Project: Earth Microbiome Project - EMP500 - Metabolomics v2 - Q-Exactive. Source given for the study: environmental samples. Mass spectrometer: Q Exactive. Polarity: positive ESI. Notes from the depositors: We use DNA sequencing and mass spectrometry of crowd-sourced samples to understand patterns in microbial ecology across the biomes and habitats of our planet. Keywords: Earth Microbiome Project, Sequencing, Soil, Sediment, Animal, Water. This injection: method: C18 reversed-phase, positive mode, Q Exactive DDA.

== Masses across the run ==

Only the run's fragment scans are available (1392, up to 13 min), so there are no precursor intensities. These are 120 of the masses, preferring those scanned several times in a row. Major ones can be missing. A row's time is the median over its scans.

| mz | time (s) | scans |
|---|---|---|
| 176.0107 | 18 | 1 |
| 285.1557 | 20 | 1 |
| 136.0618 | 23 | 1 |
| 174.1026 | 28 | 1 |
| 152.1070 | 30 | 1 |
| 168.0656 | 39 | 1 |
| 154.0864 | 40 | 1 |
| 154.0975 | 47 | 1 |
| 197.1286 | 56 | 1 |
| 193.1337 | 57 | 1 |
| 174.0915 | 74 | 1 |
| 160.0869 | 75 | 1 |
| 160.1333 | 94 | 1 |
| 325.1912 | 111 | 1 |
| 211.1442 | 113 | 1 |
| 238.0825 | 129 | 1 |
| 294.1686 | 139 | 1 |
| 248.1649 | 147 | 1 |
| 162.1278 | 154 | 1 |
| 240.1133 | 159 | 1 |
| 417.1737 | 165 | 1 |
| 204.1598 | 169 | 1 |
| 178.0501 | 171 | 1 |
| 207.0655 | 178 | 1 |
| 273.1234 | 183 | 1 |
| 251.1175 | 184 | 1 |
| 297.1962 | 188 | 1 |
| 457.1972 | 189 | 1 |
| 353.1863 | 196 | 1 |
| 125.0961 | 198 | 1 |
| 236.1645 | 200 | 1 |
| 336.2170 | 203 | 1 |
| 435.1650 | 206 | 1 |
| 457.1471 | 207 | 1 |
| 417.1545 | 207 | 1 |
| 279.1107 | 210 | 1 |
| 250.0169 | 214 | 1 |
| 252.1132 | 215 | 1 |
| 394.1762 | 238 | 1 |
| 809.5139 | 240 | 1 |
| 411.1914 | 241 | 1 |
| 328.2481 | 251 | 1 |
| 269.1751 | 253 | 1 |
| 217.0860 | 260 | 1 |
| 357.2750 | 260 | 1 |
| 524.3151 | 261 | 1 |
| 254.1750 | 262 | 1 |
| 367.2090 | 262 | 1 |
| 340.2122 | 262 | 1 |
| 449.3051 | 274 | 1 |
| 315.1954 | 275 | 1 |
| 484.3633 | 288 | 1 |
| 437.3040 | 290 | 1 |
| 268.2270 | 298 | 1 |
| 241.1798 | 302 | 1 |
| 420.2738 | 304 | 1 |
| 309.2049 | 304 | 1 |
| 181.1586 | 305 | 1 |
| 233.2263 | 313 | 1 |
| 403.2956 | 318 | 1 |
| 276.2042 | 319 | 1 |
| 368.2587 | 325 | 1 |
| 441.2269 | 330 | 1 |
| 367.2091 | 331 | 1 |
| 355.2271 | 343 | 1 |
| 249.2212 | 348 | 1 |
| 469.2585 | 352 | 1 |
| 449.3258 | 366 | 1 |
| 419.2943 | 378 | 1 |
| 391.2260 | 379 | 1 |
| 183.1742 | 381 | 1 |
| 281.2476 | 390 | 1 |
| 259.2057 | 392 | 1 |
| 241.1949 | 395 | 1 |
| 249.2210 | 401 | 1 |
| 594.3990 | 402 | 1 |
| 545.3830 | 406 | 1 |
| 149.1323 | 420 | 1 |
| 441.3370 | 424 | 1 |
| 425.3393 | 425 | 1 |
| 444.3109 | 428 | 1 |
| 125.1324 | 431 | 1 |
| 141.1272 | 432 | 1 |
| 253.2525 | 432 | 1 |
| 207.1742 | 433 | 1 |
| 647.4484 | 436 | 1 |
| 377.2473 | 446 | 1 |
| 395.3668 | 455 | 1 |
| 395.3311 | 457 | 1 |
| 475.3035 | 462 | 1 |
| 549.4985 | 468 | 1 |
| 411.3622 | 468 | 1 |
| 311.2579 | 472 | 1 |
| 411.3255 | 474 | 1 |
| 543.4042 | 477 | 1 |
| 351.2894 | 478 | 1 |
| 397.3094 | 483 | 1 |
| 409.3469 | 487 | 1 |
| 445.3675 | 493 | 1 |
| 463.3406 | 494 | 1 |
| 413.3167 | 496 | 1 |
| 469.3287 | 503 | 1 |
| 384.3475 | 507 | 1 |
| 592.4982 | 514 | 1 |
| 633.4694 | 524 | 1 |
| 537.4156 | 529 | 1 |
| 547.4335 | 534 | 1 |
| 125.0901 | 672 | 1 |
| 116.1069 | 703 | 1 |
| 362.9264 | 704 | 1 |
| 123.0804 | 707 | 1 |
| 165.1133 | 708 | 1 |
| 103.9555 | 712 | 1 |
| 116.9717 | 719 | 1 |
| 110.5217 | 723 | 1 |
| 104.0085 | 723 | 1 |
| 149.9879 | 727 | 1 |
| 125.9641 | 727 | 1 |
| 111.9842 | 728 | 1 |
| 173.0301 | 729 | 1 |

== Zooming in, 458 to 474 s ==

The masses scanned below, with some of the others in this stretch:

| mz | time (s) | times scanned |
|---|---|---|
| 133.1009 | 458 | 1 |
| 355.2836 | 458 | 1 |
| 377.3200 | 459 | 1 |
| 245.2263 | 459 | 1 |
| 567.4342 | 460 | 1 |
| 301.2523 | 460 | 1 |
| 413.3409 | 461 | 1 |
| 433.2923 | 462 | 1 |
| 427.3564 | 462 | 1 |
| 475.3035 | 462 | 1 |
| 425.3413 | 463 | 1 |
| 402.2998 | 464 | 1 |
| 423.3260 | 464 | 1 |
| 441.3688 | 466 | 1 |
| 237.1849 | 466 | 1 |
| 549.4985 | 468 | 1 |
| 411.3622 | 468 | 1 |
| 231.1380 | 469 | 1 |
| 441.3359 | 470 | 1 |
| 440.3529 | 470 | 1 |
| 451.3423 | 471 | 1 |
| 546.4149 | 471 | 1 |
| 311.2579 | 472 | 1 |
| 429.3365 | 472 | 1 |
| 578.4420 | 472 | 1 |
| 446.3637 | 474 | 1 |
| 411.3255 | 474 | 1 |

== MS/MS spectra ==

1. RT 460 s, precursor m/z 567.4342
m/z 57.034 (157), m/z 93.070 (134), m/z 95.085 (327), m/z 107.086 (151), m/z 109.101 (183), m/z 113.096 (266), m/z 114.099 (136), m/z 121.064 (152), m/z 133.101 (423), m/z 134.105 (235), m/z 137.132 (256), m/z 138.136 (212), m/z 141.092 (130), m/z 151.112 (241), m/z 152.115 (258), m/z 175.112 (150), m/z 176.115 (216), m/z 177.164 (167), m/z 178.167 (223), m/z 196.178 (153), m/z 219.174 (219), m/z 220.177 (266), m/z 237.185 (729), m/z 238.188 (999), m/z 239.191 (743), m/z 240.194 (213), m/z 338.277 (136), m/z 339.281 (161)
Fragments with one fitting formula: 151.112 C10H15O+, 137.132 C10H17+, 133.101 C10H13+, 121.064 C8H9O+, 113.096 C7H13O+, 109.101 C8H13+, 107.086 C8H11+, 95.085 C7H11+, 93.070 C7H9+, 57.034 C3H5O+. No confident formula. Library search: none.

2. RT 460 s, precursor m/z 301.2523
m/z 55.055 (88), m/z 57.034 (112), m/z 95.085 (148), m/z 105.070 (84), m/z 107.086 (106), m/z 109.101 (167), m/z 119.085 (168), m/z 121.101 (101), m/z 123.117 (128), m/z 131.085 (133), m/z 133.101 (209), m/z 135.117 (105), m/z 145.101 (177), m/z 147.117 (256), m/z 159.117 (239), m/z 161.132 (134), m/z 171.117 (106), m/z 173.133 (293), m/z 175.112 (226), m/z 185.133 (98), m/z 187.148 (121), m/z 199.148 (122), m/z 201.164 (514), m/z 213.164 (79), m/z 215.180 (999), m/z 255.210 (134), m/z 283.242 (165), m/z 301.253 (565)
The ion is C21H33O+. Confidence 0.98.
Annotated peaks:
55.055 C4H7+
57.034 C3H5O+
95.085 C7H11+
105.070 C8H9+
107.086 C8H11+
109.101 C8H13+
119.085 C9H11+
123.117 C9H15+
131.085 C10H11+
133.101 C10H13+
135.117 C10H15+
145.101 C11H13+
147.117 C11H15+
159.117 C12H15+
161.132 C12H17+
171.117 C13H15+
173.133 C13H17+
175.112 C12H15O+
185.133 C14H17+
187.148 C14H19+
199.148 C15H19+
201.164 C15H21+
213.164 C16H21+
215.180 C16H23+
255.210 C19H27+
283.242 C21H31+
301.253 C21H33O+ precursor
Structure candidates, most likely first:
19% Allylestrenol, C=CCC1(O)CCC2C3CCC4=CCCCC4C3CCC21C as [M+H]+
4% C=CC(C)(O)CCC1(C)C2=CCCC(C)(C)C2=CC(OC)C1C as [M+H-H2O]+
4% CC(CC=CC=CC(C)(C)O)C1=CCCC2C(O)CCCC12C as [M+H-H2O]+
73% something else

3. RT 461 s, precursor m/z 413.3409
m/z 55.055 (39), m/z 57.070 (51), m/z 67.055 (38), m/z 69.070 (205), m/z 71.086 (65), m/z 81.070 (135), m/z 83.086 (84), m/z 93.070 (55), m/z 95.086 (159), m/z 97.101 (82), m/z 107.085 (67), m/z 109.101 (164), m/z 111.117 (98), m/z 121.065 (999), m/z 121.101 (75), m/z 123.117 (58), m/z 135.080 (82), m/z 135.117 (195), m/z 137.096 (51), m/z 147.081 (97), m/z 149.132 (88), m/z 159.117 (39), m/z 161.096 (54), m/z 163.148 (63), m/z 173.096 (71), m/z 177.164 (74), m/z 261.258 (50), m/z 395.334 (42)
The ion is C28H45O2+. Confidence 1.00. Likely class: Steroids and steroid derivatives.
Annotated peaks:
57.070 C4H9+
69.070 C5H9+
71.086 C5H11+
81.070 C6H9+
83.086 C6H11+
93.070 C7H9+
95.086 C7H11+
97.101 C7H13+
107.085 C8H11+
109.101 C8H13+
111.117 C8H15+
121.065 C8H9O+
123.117 C9H15+
135.080 C9H11O+
135.117 C10H15+
137.096 C9H13O+
147.081 C10H11O+
149.132 C11H17+
161.096 C11H13O+
163.148 C12H19+
173.096 C12H13O+
177.164 C13H21+
261.258 C19H33+
Structure candidates for C28H44O2 [M+H]+, most likely first:
8% 1alpha-hydroxyvitamin D2, C=C1C(=CC=C2CCCC3(C)C2CCC3C(C)C=CC(C)C(C)C)CC(O)CC1O
7% CC(CCC(C)(O)C(C)C)C1CCC2C3CC=C4C=C(O)C=CC4(C)C3CCC12C
85% something else

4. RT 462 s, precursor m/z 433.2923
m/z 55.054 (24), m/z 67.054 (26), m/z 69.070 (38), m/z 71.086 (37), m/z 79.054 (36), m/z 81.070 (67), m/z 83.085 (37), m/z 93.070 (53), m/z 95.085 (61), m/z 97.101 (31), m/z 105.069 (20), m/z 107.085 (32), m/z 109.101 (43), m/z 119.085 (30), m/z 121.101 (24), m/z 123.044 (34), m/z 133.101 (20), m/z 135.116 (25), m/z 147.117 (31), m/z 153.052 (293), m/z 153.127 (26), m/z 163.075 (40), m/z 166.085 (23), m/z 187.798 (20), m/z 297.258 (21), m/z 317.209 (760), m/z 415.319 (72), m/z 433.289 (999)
Fragments with one fitting formula: 109.101 C8H13+, 95.085 C7H11+, 93.070 C7H9+, 81.070 C6H9+, 69.070 C5H9+. Formula candidates: C24H42NaO5+ 0.16. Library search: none.

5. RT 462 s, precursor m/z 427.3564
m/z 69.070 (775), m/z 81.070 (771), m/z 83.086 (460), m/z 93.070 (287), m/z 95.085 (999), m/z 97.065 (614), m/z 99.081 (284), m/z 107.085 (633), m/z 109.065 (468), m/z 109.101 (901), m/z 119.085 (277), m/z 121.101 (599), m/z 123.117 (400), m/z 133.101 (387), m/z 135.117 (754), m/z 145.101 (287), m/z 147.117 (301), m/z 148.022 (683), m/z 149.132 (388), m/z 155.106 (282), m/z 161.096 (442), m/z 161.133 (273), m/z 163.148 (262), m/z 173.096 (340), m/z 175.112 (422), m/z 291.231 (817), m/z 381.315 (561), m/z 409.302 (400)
The ion is C29H47O2+. Confidence 1.00.
Annotated peaks:
69.070 C5H9+
81.070 C6H9+
83.086 C6H11+
93.070 C7H9+
95.085 C7H11+
97.065 C6H9O+
99.081 C6H11O+
107.085 C8H11+
109.065 C7H9O+
109.101 C8H13+
119.085 C9H11+
123.117 C9H15+
133.101 C10H13+
135.117 C10H15+
145.101 C11H13+
147.117 C11H15+
149.132 C11H17+
155.106 C9H15O2+
161.096 C11H13O+
161.133 C12H17+
163.148 C12H19+
173.096 C12H13O+
175.112 C12H15O+
291.231 C19H31O2+
381.315 C27H41O+

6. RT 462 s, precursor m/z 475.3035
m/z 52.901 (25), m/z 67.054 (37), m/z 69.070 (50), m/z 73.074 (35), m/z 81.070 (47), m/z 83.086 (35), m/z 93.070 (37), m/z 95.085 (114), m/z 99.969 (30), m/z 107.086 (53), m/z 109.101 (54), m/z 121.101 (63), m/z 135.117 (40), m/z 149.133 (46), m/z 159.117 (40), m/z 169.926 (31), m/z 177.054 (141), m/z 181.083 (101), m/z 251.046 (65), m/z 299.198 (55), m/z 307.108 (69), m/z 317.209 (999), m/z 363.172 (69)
Fragments with one fitting formula: 109.101 C8H13+, 107.086 C8H11+, 95.085 C7H11+, 69.070 C5H9+. No confident formula. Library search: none.

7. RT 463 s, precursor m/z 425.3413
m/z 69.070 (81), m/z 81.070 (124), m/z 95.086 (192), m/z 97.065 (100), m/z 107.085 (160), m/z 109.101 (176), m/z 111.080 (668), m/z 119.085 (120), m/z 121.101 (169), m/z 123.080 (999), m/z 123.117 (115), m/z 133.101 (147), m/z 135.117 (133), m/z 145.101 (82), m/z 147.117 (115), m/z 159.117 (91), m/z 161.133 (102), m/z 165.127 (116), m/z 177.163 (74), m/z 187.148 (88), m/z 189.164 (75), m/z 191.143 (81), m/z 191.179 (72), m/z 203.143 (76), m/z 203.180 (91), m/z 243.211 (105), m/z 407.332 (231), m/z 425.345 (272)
The ion is C29H45O2+. Confidence 1.00.
Annotated peaks:
69.070 C5H9+
81.070 C6H9+
95.086 C7H11+
97.065 C6H9O+
107.085 C8H11+
109.101 C8H13+
111.080 C7H11O+
119.085 C9H11+
123.080 C8H11O+
123.117 C9H15+
133.101 C10H13+
135.117 C10H15+
145.101 C11H13+
147.117 C11H15+
159.117 C12H15+
161.133 C12H17+
165.127 C11H17O+
177.163 C13H21+
187.148 C14H19+
189.164 C14H21+
191.143 C13H19O+
191.179 C14H23+
203.143 C14H19O+
203.180 C15H23+
243.211 C18H27+
425.345 C29H45O2+ precursor

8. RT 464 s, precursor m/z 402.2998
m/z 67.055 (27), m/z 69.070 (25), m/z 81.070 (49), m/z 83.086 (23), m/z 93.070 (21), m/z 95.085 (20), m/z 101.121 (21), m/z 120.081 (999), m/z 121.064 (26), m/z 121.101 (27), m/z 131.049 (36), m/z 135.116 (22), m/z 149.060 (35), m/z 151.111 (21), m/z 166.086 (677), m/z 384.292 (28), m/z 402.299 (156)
A weak lead: FA 16:1 amide of phenylalanine, C25H39NO3, [M+H]+. Confidence 0.68.
Annotated peaks:
81.070 C6H9+
120.081 C8H10N+
166.086 C9H12NO2+
402.299 C25H40NO3+ precursor

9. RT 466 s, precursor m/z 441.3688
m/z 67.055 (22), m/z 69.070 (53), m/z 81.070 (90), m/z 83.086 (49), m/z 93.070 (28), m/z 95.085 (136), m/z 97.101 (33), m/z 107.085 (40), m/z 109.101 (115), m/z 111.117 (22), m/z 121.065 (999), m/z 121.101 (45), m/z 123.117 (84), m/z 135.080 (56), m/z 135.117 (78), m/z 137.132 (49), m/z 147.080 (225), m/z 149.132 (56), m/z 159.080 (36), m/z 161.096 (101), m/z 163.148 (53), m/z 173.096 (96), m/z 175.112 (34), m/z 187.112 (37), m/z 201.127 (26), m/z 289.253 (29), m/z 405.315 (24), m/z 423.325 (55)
Fragments with one fitting formula: 163.148 C12H19+, 149.132 C11H17+, 135.117 C10H15+, 135.080 C9H11O+, 123.117 C9H15+, 121.065 C8H9O+, 109.101 C8H13+, 95.085 C7H11+, 81.070 C6H9+, 69.070 C5H9+. No confident formula. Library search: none.

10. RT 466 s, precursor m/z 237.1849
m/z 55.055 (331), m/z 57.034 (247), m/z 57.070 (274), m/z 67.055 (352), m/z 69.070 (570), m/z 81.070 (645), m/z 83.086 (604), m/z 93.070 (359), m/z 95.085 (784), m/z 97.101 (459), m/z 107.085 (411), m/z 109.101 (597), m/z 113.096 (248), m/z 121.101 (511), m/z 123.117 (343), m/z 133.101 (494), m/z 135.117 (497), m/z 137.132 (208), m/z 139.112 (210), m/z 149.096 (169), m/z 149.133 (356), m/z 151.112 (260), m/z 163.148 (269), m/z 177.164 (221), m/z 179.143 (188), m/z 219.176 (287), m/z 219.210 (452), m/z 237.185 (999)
The ion is C15H25O2+. Confidence 1.00.
Annotated peaks:
55.055 C4H7+
57.034 C3H5O+
57.070 C4H9+
67.055 C5H7+
69.070 C5H9+
81.070 C6H9+
83.086 C6H11+
93.070 C7H9+
95.085 C7H11+
97.101 C7H13+
107.085 C8H11+
109.101 C8H13+
113.096 C7H13O+
123.117 C9H15+
133.101 C10H13+
135.117 C10H15+
137.132 C10H17+
139.112 C9H15O+
149.096 C10H13O+
149.133 C11H17+
151.112 C10H15O+
163.148 C12H19+
177.164 C13H21+
179.143 C12H19O+
237.185 C15H25O2+ precursor

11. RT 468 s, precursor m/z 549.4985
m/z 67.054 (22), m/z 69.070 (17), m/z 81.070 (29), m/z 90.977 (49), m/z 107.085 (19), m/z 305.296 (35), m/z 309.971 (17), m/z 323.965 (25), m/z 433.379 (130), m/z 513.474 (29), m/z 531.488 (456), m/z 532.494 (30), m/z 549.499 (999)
[M+H]+ of C34H64N2O3; a weak lead is CCCCCCCCCCCCC(O)C1CCC(C(O)CCCCCCCCCCCCc2ccnn2C)O1 or something close to it. Confidence 0.50.
Annotated peaks:
67.054 C5H7+
81.070 C6H9+
107.085 C8H11+
305.296 C20H37N2+
433.379 C27H49N2O2+
531.488 C34H63N2O2+
549.499 C34H65N2O3+ precursor
Structure candidates for C34H64N2O3 [M+H]+, most likely first:
38% CCCCCCCCCCCCC(O)C1CCC(C(O)CCCCCCCCCCCCc2ccnn2C)O1
7% CCCCCCCCCCCCC(O)C1CCC(C(O)CCCCCCCCCCCCc2cnn(C)c2)O1
55% something else

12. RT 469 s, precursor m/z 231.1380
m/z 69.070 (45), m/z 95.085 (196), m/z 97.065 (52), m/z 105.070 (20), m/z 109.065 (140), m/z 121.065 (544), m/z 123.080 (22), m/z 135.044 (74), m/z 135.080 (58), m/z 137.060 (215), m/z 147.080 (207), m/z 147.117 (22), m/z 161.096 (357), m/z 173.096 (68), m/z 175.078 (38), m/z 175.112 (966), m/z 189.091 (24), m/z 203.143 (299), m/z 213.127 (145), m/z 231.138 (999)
The ion is C15H19O2+. Confidence 1.00.
Annotated peaks:
69.070 C5H9+
95.085 C7H11+
97.065 C6H9O+
109.065 C7H9O+
121.065 C8H9O+
135.044 C8H7O2+
135.080 C9H11O+
137.060 C8H9O2+
147.080 C10H11O+
161.096 C11H13O+
173.096 C12H13O+
175.112 C12H15O+
203.143 C14H19O+
213.127 C15H17O+
231.138 C15H19O2+ precursor

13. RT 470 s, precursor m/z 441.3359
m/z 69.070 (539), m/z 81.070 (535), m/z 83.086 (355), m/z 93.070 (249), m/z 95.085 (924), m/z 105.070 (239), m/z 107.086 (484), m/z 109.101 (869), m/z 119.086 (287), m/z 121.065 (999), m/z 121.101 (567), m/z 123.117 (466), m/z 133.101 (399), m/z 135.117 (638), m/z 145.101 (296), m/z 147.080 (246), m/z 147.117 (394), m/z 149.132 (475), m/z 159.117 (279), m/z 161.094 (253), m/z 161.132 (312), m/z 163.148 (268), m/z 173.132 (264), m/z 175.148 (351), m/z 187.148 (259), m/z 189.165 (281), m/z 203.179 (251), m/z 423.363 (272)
The ion is C29H45O3+. This scan alone may not settle the call. Confidence 0.95.
Annotated peaks:
69.070 C5H9+
81.070 C6H9+
83.086 C6H11+
93.070 C7H9+
95.085 C7H11+
105.070 C8H9+
107.086 C8H11+
109.101 C8H13+
119.086 C9H11+
121.065 C8H9O+
123.117 C9H15+
133.101 C10H13+
135.117 C10H15+
145.101 C11H13+
147.080 C10H11O+
147.117 C11H15+
149.132 C11H17+
159.117 C12H15+
161.132 C12H17+
163.148 C12H19+
173.132 C13H17+
175.148 C13H19+
187.148 C14H19+
189.165 C14H21+
203.179 C15H23+

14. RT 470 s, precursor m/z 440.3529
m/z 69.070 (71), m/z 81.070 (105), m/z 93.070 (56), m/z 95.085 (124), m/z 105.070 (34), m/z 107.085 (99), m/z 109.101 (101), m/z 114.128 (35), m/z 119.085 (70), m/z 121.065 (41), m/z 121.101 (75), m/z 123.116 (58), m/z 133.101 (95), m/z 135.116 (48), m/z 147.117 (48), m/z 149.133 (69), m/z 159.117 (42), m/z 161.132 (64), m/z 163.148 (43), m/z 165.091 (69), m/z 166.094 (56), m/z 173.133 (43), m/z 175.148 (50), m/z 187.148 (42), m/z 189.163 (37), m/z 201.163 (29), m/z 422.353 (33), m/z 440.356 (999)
Formula candidates: C29H46NO2+ 0.67. If C29H46NO2+: peaks explained: 201.163 C15H21+, 189.163 C14H21+, 187.148 C14H19+, 175.148 C13H19+, 173.133 C13H17+, 165.091 C10H13O2+, 163.148 C12H19+, 161.132 C12H17+, 159.117 C12H15+, 149.133 C11H17+, 147.117 C11H15+, 135.116 C10H15+, 133.101 C10H13+, 123.116 C9H15+, 121.065 C8H9O+, 119.085 C9H11+, 114.128 C7H16N+, 109.101 C8H13+, 107.085 C8H11+, 105.070 C8H9+, 95.085 C7H11+, 93.070 C7H9+, 81.070 C6H9+, 69.070 C5H9+. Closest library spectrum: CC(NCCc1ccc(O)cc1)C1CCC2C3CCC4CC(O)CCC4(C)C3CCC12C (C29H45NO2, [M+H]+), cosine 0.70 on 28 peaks; too weak to name it.

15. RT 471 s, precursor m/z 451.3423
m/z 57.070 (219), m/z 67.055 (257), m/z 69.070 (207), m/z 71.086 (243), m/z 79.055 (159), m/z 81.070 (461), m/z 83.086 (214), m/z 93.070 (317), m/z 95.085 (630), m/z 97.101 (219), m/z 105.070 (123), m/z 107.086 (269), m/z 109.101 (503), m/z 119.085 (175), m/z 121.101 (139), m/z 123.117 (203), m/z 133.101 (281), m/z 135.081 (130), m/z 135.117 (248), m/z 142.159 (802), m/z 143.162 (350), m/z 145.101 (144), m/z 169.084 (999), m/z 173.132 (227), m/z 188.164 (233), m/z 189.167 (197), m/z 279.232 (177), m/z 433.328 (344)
Fragments with one fitting formula: 173.132 C13H17+, 145.101 C11H13+, 142.159 C9H20N+, 135.117 C10H15+, 135.081 C9H11O+, 133.101 C10H13+, 123.117 C9H15+, 119.085 C9H11+, 109.101 C8H13+, 107.086 C8H11+, 105.070 C8H9+, 97.101 C7H13+, 95.085 C7H11+, 93.070 C7H9+, 83.086 C6H11+, 81.070 C6H9+, 79.055 C6H7+, 71.086 C5H11+, 69.070 C5H9+, 67.055 C5H7+, 57.070 C4H9+. No confident formula. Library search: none.

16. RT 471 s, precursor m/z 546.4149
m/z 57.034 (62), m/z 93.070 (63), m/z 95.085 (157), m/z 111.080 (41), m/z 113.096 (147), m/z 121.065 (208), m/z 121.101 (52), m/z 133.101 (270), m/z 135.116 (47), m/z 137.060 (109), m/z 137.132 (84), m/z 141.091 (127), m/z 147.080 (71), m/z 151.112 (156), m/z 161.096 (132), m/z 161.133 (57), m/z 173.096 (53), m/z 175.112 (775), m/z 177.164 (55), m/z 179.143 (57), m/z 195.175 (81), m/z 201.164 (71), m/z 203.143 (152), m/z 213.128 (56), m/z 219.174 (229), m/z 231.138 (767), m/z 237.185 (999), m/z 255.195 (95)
The ion is C33H56NO5+. Confidence 0.94.
Annotated peaks:
57.034 C3H5O+
93.070 C7H9+
95.085 C7H11+
111.080 C7H11O+
113.096 C7H13O+
121.065 C8H9O+
133.101 C10H13+
135.116 C10H15+
137.060 C8H9O2+
137.132 C10H17+
141.091 C8H13O2+
147.080 C10H11O+
151.112 C10H15O+
161.096 C11H13O+
161.133 C12H17+
173.096 C12H13O+
175.112 C12H15O+
177.164 C13H21+
179.143 C12H19O+
195.175 C13H23O+
201.164 C15H21+
203.143 C14H19O+
213.128 C15H17O+
219.174 C15H23O+
231.138 C15H19O2+
237.185 C15H25O2+
255.195 C15H27O3+

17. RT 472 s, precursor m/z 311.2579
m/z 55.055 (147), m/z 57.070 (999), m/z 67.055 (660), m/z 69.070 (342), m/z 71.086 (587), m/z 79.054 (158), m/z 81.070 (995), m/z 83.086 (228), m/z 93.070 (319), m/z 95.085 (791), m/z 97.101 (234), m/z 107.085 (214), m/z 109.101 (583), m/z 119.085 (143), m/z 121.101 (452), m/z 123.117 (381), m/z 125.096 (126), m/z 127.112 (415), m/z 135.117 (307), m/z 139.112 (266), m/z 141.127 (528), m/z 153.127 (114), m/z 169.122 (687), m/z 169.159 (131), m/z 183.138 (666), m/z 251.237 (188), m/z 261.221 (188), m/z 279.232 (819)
The ion is C19H35O3+. Confidence 1.00.
Annotated peaks:
55.055 C4H7+
57.070 C4H9+
67.055 C5H7+
69.070 C5H9+
71.086 C5H11+
79.054 C6H7+
81.070 C6H9+
83.086 C6H11+
93.070 C7H9+
95.085 C7H11+
97.101 C7H13+
107.085 C8H11+
109.101 C8H13+
119.085 C9H11+
123.117 C9H15+
125.096 C8H13O+
127.112 C8H15O+
135.117 C10H15+
139.112 C9H15O+
141.127 C9H17O+
153.127 C10H17O+
169.122 C10H17O2+
169.159 C11H21O+
183.138 C11H19O2+
251.237 C17H31O+
261.221 C18H29O+
279.232 C18H31O2+

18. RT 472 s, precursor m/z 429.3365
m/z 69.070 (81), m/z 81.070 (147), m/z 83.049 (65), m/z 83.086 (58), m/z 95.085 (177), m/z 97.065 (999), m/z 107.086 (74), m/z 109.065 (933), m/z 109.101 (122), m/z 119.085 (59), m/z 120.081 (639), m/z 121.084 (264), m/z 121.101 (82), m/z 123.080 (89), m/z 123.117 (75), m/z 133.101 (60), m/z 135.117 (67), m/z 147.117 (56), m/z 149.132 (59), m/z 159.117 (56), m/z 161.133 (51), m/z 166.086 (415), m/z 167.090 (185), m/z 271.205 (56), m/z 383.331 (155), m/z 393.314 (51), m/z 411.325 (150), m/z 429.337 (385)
Precursor loses H2O to 411.325, CH2O2 to 383.331. Fragments with one fitting formula: 166.086 C9H12NO2+, 161.133 C12H17+, 159.117 C12H15+, 149.132 C11H17+, 147.117 C11H15+, 135.117 C10H15+, 133.101 C10H13+, 123.117 C9H15+, 123.080 C8H11O+, 120.081 C8H10N+, 119.085 C9H11+, 109.101 C8H13+, 109.065 C7H9O+, 107.086 C8H11+, 97.065 C6H9O+, 95.085 C7H11+, 83.086 C6H11+, 83.049 C5H7O+, 81.070 C6H9+, 69.070 C5H9+. No confident formula. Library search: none.

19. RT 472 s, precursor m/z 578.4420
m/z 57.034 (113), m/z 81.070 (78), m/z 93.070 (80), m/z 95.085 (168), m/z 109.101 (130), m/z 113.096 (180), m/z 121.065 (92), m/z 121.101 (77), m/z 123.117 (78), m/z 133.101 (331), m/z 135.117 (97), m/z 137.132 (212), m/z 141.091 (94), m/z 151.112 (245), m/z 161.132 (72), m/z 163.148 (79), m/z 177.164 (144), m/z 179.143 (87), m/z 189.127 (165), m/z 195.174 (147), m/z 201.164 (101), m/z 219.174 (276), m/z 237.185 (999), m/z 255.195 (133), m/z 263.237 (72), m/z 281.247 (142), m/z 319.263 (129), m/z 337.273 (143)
Likely formula C34H56O6 ([M+NH4]+, ion C34H60NO6+). Confidence 0.80.
Annotated peaks:
57.034 C3H5O+
81.070 C6H9+
93.070 C7H9+
95.085 C7H11+
109.101 C8H13+
113.096 C7H13O+
121.065 C8H9O+
123.117 C9H15+
133.101 C10H13+
135.117 C10H15+
137.132 C10H17+
141.091 C8H13O2+
151.112 C10H15O+
161.132 C12H17+
163.148 C12H19+
177.164 C13H21+
179.143 C12H19O+
189.127 C13H17O+
195.174 C13H23O+
201.164 C15H21+
219.174 C15H23O+
237.185 C15H25O2+
255.195 C15H27O3+
263.237 C18H31O+
281.247 C18H33O2+
319.263 C21H35O2+
337.273 C21H37O3+

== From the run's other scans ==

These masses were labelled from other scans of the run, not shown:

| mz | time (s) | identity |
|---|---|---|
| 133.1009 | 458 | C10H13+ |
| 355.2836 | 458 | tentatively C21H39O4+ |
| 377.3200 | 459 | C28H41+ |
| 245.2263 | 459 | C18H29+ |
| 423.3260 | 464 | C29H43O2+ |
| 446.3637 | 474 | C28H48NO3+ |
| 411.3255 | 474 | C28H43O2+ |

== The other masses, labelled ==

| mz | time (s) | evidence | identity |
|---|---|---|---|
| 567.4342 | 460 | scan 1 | no label |
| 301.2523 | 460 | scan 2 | C21H33O+ |
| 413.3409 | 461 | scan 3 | C28H45O2+ |
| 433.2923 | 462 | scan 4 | no label |
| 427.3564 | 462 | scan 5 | C29H47O2+ |
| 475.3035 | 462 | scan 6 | no label |
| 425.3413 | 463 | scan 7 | C29H45O2+ |
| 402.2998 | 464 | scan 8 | tentatively FA 16:1 amide of phenylalanine, C25H39NO3 [M+H]+ |
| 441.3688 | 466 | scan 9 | no label |
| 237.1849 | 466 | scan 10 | C15H25O2+ |
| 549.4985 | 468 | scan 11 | tentatively CCCCCCCCCCCCC(O)C1CCC(C(O)CCCCCCCCCCCCc2ccnn2C)O1 or an isomer, C34H64N2O3 [M+H]+ |
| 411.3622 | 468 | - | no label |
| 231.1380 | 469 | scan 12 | C15H19O2+ |
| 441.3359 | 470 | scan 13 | probably C29H45O3+ |
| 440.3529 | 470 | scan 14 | no label |
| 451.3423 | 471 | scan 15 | no label |
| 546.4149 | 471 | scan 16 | C33H56NO5+ |
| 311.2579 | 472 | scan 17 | C19H35O3+ |
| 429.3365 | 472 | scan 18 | no label |
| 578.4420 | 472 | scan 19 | probably C34H56O6 [M+NH4]+ |